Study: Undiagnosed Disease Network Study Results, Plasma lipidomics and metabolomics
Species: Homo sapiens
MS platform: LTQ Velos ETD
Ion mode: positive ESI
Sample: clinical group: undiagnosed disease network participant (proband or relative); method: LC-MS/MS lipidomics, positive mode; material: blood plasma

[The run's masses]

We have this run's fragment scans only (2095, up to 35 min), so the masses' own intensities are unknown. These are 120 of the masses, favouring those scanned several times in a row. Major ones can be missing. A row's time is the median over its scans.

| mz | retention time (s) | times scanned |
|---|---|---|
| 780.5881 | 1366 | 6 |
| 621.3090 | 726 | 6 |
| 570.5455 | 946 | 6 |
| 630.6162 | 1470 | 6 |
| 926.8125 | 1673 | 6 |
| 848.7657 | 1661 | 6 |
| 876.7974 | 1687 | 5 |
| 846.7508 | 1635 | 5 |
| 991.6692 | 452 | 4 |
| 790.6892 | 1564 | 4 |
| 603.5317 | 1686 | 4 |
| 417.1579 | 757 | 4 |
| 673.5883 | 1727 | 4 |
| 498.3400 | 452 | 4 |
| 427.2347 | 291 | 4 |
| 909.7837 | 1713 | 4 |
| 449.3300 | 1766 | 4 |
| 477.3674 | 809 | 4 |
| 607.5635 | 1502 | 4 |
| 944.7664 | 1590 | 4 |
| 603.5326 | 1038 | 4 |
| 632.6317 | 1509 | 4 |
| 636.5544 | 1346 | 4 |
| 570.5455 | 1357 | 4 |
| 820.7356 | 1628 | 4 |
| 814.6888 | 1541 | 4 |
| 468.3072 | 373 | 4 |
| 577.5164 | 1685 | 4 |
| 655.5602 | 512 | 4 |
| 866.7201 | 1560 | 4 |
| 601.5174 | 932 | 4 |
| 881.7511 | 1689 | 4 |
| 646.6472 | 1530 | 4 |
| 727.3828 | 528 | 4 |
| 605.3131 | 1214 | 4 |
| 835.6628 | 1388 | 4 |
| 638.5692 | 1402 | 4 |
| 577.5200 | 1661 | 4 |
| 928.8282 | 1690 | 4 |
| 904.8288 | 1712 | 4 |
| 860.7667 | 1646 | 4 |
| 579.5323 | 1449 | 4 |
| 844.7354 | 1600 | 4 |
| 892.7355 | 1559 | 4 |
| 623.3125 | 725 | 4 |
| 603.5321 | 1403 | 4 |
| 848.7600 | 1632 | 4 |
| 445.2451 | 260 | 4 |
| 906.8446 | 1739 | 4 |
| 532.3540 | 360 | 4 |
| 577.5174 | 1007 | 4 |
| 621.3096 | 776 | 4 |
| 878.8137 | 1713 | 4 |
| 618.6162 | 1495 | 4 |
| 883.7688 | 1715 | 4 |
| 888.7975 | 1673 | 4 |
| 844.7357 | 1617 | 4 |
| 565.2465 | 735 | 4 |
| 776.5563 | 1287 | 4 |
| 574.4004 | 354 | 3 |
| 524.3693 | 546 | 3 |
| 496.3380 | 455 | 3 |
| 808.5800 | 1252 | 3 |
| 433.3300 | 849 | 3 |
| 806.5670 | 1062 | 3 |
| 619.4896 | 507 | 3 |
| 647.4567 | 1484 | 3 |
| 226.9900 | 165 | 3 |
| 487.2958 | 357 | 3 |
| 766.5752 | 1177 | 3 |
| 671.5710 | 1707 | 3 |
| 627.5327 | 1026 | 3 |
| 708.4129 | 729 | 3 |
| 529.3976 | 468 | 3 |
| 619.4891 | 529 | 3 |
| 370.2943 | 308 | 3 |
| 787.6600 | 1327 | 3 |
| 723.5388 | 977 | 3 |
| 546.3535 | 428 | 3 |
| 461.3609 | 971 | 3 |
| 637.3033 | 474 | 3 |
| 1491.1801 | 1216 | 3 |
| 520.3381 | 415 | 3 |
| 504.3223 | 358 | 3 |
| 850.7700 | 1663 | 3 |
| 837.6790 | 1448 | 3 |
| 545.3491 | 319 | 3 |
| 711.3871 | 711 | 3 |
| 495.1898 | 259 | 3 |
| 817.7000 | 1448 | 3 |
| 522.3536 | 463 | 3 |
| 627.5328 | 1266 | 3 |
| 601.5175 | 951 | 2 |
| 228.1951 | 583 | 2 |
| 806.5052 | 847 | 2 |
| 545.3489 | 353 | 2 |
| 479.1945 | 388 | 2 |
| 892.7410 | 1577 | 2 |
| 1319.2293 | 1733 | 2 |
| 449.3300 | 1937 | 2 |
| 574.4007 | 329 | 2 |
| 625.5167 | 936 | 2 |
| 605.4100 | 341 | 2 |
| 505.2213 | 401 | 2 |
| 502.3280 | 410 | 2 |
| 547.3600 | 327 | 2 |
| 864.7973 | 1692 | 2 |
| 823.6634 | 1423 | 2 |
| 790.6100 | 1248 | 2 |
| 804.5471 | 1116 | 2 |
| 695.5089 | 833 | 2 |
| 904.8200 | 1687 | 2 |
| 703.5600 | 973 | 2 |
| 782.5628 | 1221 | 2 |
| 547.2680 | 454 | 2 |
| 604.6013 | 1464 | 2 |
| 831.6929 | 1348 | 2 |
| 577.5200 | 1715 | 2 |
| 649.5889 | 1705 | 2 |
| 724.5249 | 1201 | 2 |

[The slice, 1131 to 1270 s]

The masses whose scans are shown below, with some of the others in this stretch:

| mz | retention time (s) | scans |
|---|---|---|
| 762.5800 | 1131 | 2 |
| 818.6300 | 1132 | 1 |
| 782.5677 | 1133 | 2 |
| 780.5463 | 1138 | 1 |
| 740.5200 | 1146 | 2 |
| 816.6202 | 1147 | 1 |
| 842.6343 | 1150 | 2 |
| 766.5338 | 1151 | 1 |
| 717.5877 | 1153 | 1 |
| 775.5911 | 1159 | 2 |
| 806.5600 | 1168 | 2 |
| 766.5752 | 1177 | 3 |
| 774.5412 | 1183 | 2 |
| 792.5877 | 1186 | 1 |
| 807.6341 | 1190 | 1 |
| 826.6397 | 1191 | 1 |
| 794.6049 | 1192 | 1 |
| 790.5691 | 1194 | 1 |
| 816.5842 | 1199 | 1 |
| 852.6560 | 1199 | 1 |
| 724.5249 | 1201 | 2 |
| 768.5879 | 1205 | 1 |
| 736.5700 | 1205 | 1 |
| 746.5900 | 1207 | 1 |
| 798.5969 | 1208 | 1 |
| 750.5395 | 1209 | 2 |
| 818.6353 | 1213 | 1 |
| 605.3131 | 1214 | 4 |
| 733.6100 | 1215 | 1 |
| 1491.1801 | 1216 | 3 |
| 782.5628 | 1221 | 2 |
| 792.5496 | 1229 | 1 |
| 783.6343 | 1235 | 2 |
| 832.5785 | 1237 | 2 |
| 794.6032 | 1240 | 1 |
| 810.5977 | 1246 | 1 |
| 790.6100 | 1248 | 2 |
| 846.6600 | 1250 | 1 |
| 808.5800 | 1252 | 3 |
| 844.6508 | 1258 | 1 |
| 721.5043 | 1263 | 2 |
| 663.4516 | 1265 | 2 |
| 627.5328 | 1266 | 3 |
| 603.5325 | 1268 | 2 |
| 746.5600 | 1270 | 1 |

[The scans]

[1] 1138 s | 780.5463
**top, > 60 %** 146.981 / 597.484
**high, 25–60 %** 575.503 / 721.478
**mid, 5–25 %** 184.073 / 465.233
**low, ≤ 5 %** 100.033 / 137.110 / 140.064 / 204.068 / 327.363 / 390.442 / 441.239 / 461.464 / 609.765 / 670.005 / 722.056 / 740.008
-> C42H80NNaO8P+; most likely C42H80NO8P as [M+Na]+. No structure assigned. Estimated probability 0.82. Likely class: Glycerophospholipids.
Peak assignments: 146.981 C2H5NaO4P+; 575.503 C37H67O4+; 721.478 C39H71NaO8P+ (C3H9N lost)

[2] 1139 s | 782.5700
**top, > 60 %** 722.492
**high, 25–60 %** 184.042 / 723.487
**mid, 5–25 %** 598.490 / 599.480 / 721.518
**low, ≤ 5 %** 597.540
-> Best ion formula, uncertain: C44H81NO8P+. A better scan would help confirm this.

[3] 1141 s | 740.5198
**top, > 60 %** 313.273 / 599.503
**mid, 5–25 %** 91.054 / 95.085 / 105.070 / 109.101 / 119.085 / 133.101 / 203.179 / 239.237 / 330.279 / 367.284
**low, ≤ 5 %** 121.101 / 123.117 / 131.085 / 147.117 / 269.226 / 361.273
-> [M+H]+ of PE 36:4, C41H74NO8P (rule-based lipid annotation).
Peak assignments: 91.054 C7H7+; 95.085 C7H11+; 105.070 C8H9+; 109.101 C8H13+; 119.085 C9H11+; 123.117 C9H15+; 131.085 C10H11+; 133.101 C10H13+; 203.179 C15H23+; 239.237 C16H31O+; 269.226 C20H29+; 313.273 C19H37O3+; 330.279 C22H36NO+; 367.284 C22H39O4+; 599.503 C39H67O4+

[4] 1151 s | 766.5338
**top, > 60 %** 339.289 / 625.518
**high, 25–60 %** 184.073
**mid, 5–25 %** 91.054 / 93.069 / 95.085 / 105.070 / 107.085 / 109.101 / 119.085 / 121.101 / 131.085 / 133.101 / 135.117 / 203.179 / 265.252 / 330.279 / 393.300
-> Composition C43H77NO8P+; not identified further. Estimated probability 0.99. Likely class: Glycerophospholipids.
Peak assignments: 91.054 C7H7+; 93.069 C7H9+; 95.085 C7H11+; 105.070 C8H9+; 107.085 C8H11+; 109.101 C8H13+; 119.085 C9H11+; 121.101 C9H13+; 131.085 C10H11+; 133.101 C10H13+; 135.117 C10H15+; 184.073 C5H15NO4P+; 203.179 C15H23+; 265.252 C18H33O+; 330.279 C22H36NO+; 339.289 C21H39O3+; 393.300 C24H41O4+; 625.518 C41H69O4+

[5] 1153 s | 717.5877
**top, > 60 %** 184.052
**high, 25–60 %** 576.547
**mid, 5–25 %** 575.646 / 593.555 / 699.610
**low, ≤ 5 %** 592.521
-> Probably SM 35:1;O2, C40H81N2O6P, as [M+H]+. A better scan would help confirm this. Estimated probability 0.79.
Peak assignments: 576.547 C34H75NO3P+

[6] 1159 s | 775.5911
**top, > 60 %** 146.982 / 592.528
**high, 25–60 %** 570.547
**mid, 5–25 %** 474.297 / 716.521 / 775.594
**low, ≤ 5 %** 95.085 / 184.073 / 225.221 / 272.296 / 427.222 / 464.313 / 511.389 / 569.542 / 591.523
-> Best ion formula, uncertain: C42H84N2O8P+. A better scan would help confirm this. Estimated probability 0.77.
Peak assignments: 184.073 C5H15NO4P+; 474.297 C24H45NO6P+; 592.528 C37H70NO4+; 716.521 C39H75NO8P+ (C3H9N lost); 775.594 C42H84N2O8P+ precursor

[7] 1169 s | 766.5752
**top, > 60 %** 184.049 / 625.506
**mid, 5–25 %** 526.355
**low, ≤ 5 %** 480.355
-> Best ion formula, uncertain: C44H81NO7P+. A better scan would help confirm this. Estimated probability 0.82.
Peak assignments: 625.506 C40H67NO4+•

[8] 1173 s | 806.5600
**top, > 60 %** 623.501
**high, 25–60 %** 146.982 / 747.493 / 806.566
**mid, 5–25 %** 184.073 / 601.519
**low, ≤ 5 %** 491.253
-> Probably PC 36:3, C44H82NO8P, as [M+Na]+. Estimated probability 0.84.
Peak assignments: 146.982 C2H5NaO4P+; 601.519 C39H69O4+; 747.493 C41H73NaO8P+ (C3H9N lost); 806.566 C44H82NNaO8P+ precursor

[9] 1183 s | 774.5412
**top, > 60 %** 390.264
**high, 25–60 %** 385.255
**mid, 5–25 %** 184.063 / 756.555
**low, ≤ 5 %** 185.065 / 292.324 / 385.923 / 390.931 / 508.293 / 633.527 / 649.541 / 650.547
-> Best ion formula, uncertain: C45H77NO7P+. A better scan would help confirm this. Estimated probability 0.78.
Peak assignments: 390.264 C23H36NO4+

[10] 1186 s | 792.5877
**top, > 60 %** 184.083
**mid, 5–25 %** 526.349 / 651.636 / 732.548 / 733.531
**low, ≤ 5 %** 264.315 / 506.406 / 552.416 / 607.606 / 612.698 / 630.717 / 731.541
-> Best ion formula, uncertain: C46H83NO7P+.

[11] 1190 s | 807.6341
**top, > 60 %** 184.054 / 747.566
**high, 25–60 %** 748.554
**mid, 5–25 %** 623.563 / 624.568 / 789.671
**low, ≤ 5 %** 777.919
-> Best ion formula, uncertain: C47H88N2O6P+. A better scan would help confirm this.

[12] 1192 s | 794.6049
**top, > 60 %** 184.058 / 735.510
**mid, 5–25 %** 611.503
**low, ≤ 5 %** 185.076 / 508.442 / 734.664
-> Best ion formula, uncertain: C46H85NO7P+. A better scan would help confirm this.

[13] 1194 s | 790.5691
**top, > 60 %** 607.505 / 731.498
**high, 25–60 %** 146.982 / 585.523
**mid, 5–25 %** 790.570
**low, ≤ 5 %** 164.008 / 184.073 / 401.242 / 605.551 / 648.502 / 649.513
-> C44H82NNaO7P+; most likely C44H82NO7P as [M+Na]+. No structure assigned. Estimated probability 0.75. Likely class: Glycerophospholipids.
Peak assignments: 146.982 C2H5NaO4P+; 585.523 C39H69O3+; 605.551 C39H73O4+; 731.498 C41H73NaO7P+ (C3H9N lost); 790.570 C44H82NNaO7P+ precursor

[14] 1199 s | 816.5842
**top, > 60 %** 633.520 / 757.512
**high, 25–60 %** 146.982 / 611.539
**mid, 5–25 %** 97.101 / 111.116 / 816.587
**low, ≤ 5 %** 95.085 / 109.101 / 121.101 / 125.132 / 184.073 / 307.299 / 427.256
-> C46H84NNaO7P+; most likely C46H84NO7P as [M+Na]+. No structure assigned. Estimated probability 0.95.
Peak assignments: 97.101 C7H13+; 111.116 C8H15+; 146.982 C2H5NaO4P+; 611.539 C41H71O3+; 757.512 C43H75NaO7P+ (C3H9N lost); 816.587 C46H84NNaO7P+ precursor

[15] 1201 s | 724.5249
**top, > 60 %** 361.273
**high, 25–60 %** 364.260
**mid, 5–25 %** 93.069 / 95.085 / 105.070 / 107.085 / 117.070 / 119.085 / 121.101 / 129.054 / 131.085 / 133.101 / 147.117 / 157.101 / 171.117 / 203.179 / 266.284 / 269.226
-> Composition C41H75NO7P+; not identified further. Estimated probability 1.00.
Peak assignments: 93.069 C7H9+; 95.085 C7H11+; 105.070 C8H9+; 107.085 C8H11+; 117.070 C9H9+; 119.085 C9H11+; 121.101 C9H13+; 129.054 C6H9O3+; 131.085 C10H11+; 133.101 C10H13+; 147.117 C11H15+; 157.101 C12H13+; 171.117 C13H15+; 203.179 C15H23+; 266.284 C18H36N+; 269.226 C20H29+; 361.273 C23H37O3+; 364.260 C18H39NO4P+

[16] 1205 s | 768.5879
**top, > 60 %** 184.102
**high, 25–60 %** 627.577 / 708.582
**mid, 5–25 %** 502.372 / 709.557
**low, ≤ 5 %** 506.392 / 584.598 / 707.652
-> Best ion formula, uncertain: C44H83NO7P+. A better scan would help confirm this.

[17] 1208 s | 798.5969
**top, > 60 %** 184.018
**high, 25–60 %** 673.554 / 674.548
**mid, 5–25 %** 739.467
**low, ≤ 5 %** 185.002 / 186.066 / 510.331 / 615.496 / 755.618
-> Best ion formula, uncertain: C45H85NO8P+. A better scan would help confirm this. Some main peaks are unassigned, so the spectrum may be mixed.

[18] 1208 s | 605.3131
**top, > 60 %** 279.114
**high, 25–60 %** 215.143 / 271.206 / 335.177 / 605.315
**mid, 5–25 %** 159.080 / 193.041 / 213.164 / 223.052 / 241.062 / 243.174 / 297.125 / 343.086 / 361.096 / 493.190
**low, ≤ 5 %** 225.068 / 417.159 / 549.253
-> Neutral formula C33H50O6P2 ([M+H]+); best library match Bis (2,4-di-tert-butylphenyl) pentaerythritol diphosphite, SMILES CC(C)(C)c1ccc(OP2OCC3(CO2)COP(Oc2ccc(C(C)(C)C)cc2C(C)(C)C)OC3)c(C(C)(C)C)c1.
Peak assignments: 159.080 C11H11O+; 213.164 C16H21+; 215.143 C15H19O+; 223.052 C11H12O3P+; 243.174 C17H23O+; 271.206 C19H27O+; 279.114 C15H20O3P+; 335.177 C19H28O3P+; 605.315 C33H51O6P2+ precursor

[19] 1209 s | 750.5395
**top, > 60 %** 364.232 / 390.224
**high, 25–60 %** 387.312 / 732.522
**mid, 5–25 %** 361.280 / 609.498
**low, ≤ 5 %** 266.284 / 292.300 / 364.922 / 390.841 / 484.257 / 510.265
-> Best ion formula, uncertain: C43H77NO7P+. A better scan would help confirm this.

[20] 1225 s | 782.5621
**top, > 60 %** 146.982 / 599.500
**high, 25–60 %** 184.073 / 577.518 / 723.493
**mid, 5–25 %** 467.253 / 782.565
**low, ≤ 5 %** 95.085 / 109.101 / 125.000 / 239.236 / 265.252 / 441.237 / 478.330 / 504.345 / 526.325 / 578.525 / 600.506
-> [M+Na]+ of PC 34:1, C42H82NO8P. Estimated probability 0.97.
Peak assignments: 146.982 C2H5NaO4P+; 467.253 C23H41NaO6P+; 577.518 C37H69O4+; 723.493 C39H73NaO8P+ (C3H9N lost); 782.565 C42H82NNaO8P+ precursor

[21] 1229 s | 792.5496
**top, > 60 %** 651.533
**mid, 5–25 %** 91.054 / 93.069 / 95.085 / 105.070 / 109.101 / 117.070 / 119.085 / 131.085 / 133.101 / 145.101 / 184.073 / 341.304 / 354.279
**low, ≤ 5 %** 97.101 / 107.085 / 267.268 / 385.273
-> Composition C45H79NO8P+; not identified further. Estimated probability 0.99. Likely class: Glycerophospholipids.
Peak assignments: 91.054 C7H7+; 93.069 C7H9+; 95.085 C7H11+; 97.101 C7H13+; 105.070 C8H9+; 107.085 C8H11+; 109.101 C8H13+; 117.070 C9H9+; 119.085 C9H11+; 131.085 C10H11+; 133.101 C10H13+; 145.101 C11H13+; 184.073 C5H15NO4P+; 267.268 C18H35O+; 341.304 C21H41O3+; 354.279 C24H36NO+; 385.273 C25H37O3+; 651.533 C43H71O4+

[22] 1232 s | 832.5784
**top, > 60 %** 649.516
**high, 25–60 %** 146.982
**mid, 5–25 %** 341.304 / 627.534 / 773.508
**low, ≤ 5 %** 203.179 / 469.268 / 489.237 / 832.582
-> Tentatively the lipid PC 38:4 (C46H84NO8P, [M+Na]+). Estimated probability 0.50.
Peak assignments: 146.982 C2H5NaO4P+; 341.304 C21H41O3+; 489.237 C25H39NaO6P+; 627.534 C41H71O4+; 773.508 C43H75NaO8P+ (C3H9N lost); 832.582 C46H84NNaO8P+ precursor

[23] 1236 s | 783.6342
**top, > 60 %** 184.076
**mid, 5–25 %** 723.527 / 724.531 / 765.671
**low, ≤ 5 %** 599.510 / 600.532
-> C45H88N2O6P+; most likely C45H87N2O6P as [M+H]+. No structure assigned. A better scan would help confirm this. Estimated probability 0.80.
Peak assignments: 184.076 C12H10NO+

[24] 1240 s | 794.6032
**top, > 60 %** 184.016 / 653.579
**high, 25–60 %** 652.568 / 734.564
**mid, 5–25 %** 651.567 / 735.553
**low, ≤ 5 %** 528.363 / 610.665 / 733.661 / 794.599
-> Best ion formula, uncertain: C46H85NO7P+. A better scan would help confirm this. Estimated probability 0.72.
Peak assignments: 184.016 C7H7NO3P+; 651.567 C37H80O6P+; 652.568 C43H74NO3+; 735.553 C43H78NO6P+•; 794.599 C46H85NO7P+ precursor

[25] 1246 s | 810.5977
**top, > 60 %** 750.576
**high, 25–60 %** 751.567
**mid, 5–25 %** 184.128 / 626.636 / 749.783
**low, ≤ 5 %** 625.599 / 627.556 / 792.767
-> Probably PC 38:4, C46H84NO8P, as [M+H]+. Estimated probability 0.83.
Peak assignments: 750.576 C44H81NO6P+ (C2H4O2 lost)

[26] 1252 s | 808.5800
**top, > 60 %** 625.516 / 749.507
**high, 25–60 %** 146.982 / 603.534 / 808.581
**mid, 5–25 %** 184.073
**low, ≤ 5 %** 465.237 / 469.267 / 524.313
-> Best ion formula, uncertain: C44H84NNaO8P+. Estimated probability 0.64. Likely class: Glycerophospholipids.
Peak assignments: 146.982 C2H5NaO4P+; 603.534 C39H71O4+; 749.507 C41H75NaO8P+ (C3H9N lost); 808.581 C44H84NNaO8P+ precursor

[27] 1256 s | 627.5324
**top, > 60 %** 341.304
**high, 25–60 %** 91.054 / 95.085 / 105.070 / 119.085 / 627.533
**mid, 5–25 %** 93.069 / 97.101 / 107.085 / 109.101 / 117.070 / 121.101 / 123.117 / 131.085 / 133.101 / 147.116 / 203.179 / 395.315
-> C41H71O4+; most likely C41H72O5 as [M+H-H2O]+. No structure assigned. Estimated probability 0.95. Likely class: Glycerolipids.
Peak assignments: 91.054 C7H7+; 93.069 C7H9+; 95.085 C7H11+; 97.101 C7H13+; 105.070 C8H9+; 107.085 C8H11+; 109.101 C8H13+; 117.070 C9H9+; 119.085 C9H11+; 121.101 C9H13+; 123.117 C9H15+; 131.085 C10H11+; 133.101 C10H13+; 147.116 C11H15+; 203.179 C15H23+; 341.304 C21H41O3+; 395.315 C24H43O4+; 627.533 C41H71O4+ precursor

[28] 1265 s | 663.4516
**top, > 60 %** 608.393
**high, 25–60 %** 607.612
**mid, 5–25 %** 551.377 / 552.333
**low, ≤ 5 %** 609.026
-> Composition C42H64O4P+; not identified further. A better scan would help confirm this. Some main peaks are unassigned, so the spectrum may be mixed.

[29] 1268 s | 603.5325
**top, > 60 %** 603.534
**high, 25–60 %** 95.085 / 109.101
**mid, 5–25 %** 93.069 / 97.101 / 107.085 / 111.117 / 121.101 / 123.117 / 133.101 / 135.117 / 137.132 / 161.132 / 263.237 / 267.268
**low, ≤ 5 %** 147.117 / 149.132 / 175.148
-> Composition C39H71O4+; not identified further. Estimated probability 1.00.
Peak assignments: 93.069 C7H9+; 95.085 C7H11+; 97.101 C7H13+; 107.085 C8H11+; 109.101 C8H13+; 111.117 C8H15+; 121.101 C9H13+; 123.117 C9H15+; 133.101 C10H13+; 135.117 C10H15+; 137.132 C10H17+; 147.117 C11H15+; 149.132 C11H17+; 161.132 C12H17+; 175.148 C13H19+; 263.237 C18H31O+; 267.268 C18H35O+; 603.534 C39H71O4+ precursor

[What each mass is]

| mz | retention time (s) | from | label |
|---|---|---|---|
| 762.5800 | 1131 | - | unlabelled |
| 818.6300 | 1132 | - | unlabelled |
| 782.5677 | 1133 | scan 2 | tentatively C44H81NO8P+ |
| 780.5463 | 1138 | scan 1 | probably C42H80NO8P [M+Na]+ |
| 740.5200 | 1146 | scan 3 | PE 36:4, C41H74NO8P [M+H]+ |
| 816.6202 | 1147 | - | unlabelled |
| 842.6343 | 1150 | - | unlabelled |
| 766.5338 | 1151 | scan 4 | C43H77NO8P+ |
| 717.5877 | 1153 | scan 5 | likely SM 35:1;O2, C40H81N2O6P [M+H]+ |
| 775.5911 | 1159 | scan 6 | tentatively C42H84N2O8P+ |
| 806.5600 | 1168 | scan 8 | likely PC 36:3, C44H82NO8P [M+Na]+ |
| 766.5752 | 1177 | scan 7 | tentatively C44H81NO7P+ |
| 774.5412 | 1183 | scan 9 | tentatively C45H77NO7P+ |
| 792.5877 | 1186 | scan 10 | tentatively C46H83NO7P+ |
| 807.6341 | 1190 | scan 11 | tentatively C47H88N2O6P+ |
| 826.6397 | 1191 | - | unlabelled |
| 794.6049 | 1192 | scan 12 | tentatively C46H85NO7P+ |
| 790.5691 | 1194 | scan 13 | probably C44H82NO7P [M+Na]+ |
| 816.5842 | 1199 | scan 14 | probably C46H84NO7P [M+Na]+ |
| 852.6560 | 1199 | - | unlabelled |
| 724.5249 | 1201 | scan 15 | C41H75NO7P+ |
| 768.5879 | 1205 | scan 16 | tentatively C44H83NO7P+ |
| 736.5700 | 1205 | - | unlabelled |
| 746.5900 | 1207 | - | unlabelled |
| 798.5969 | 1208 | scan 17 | tentatively C45H85NO8P+ (the spectrum may be mixed) |
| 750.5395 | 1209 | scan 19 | tentatively C43H77NO7P+ |
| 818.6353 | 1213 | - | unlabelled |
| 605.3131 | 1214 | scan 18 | putatively Bis (2,4-di-tert-butylphenyl) pentaerythritol diphosphite, C33H50O6P2 [M+H]+, usually a lab contaminant |
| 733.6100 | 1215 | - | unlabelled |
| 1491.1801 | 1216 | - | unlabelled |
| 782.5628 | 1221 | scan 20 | PC 34:1, C42H82NO8P [M+Na]+ |
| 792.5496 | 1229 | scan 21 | C45H79NO8P+ |
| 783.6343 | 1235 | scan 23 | probably C45H87N2O6P [M+H]+ |
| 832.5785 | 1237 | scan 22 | tentatively PC 38:4, C46H84NO8P [M+Na]+ |
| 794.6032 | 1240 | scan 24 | tentatively C46H85NO7P+ |
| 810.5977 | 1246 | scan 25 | likely PC 38:4, C46H84NO8P [M+H]+ |
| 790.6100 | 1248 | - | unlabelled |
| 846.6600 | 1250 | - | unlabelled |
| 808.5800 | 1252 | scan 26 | tentatively C44H84NNaO8P+ |
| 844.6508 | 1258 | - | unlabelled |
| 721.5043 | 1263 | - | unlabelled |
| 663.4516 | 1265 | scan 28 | probably C42H64O4P+ (the spectrum may be mixed) |
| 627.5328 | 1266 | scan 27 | probably C41H72O5 [M+H-H2O]+ |
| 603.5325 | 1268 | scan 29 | C39H71O4+ |
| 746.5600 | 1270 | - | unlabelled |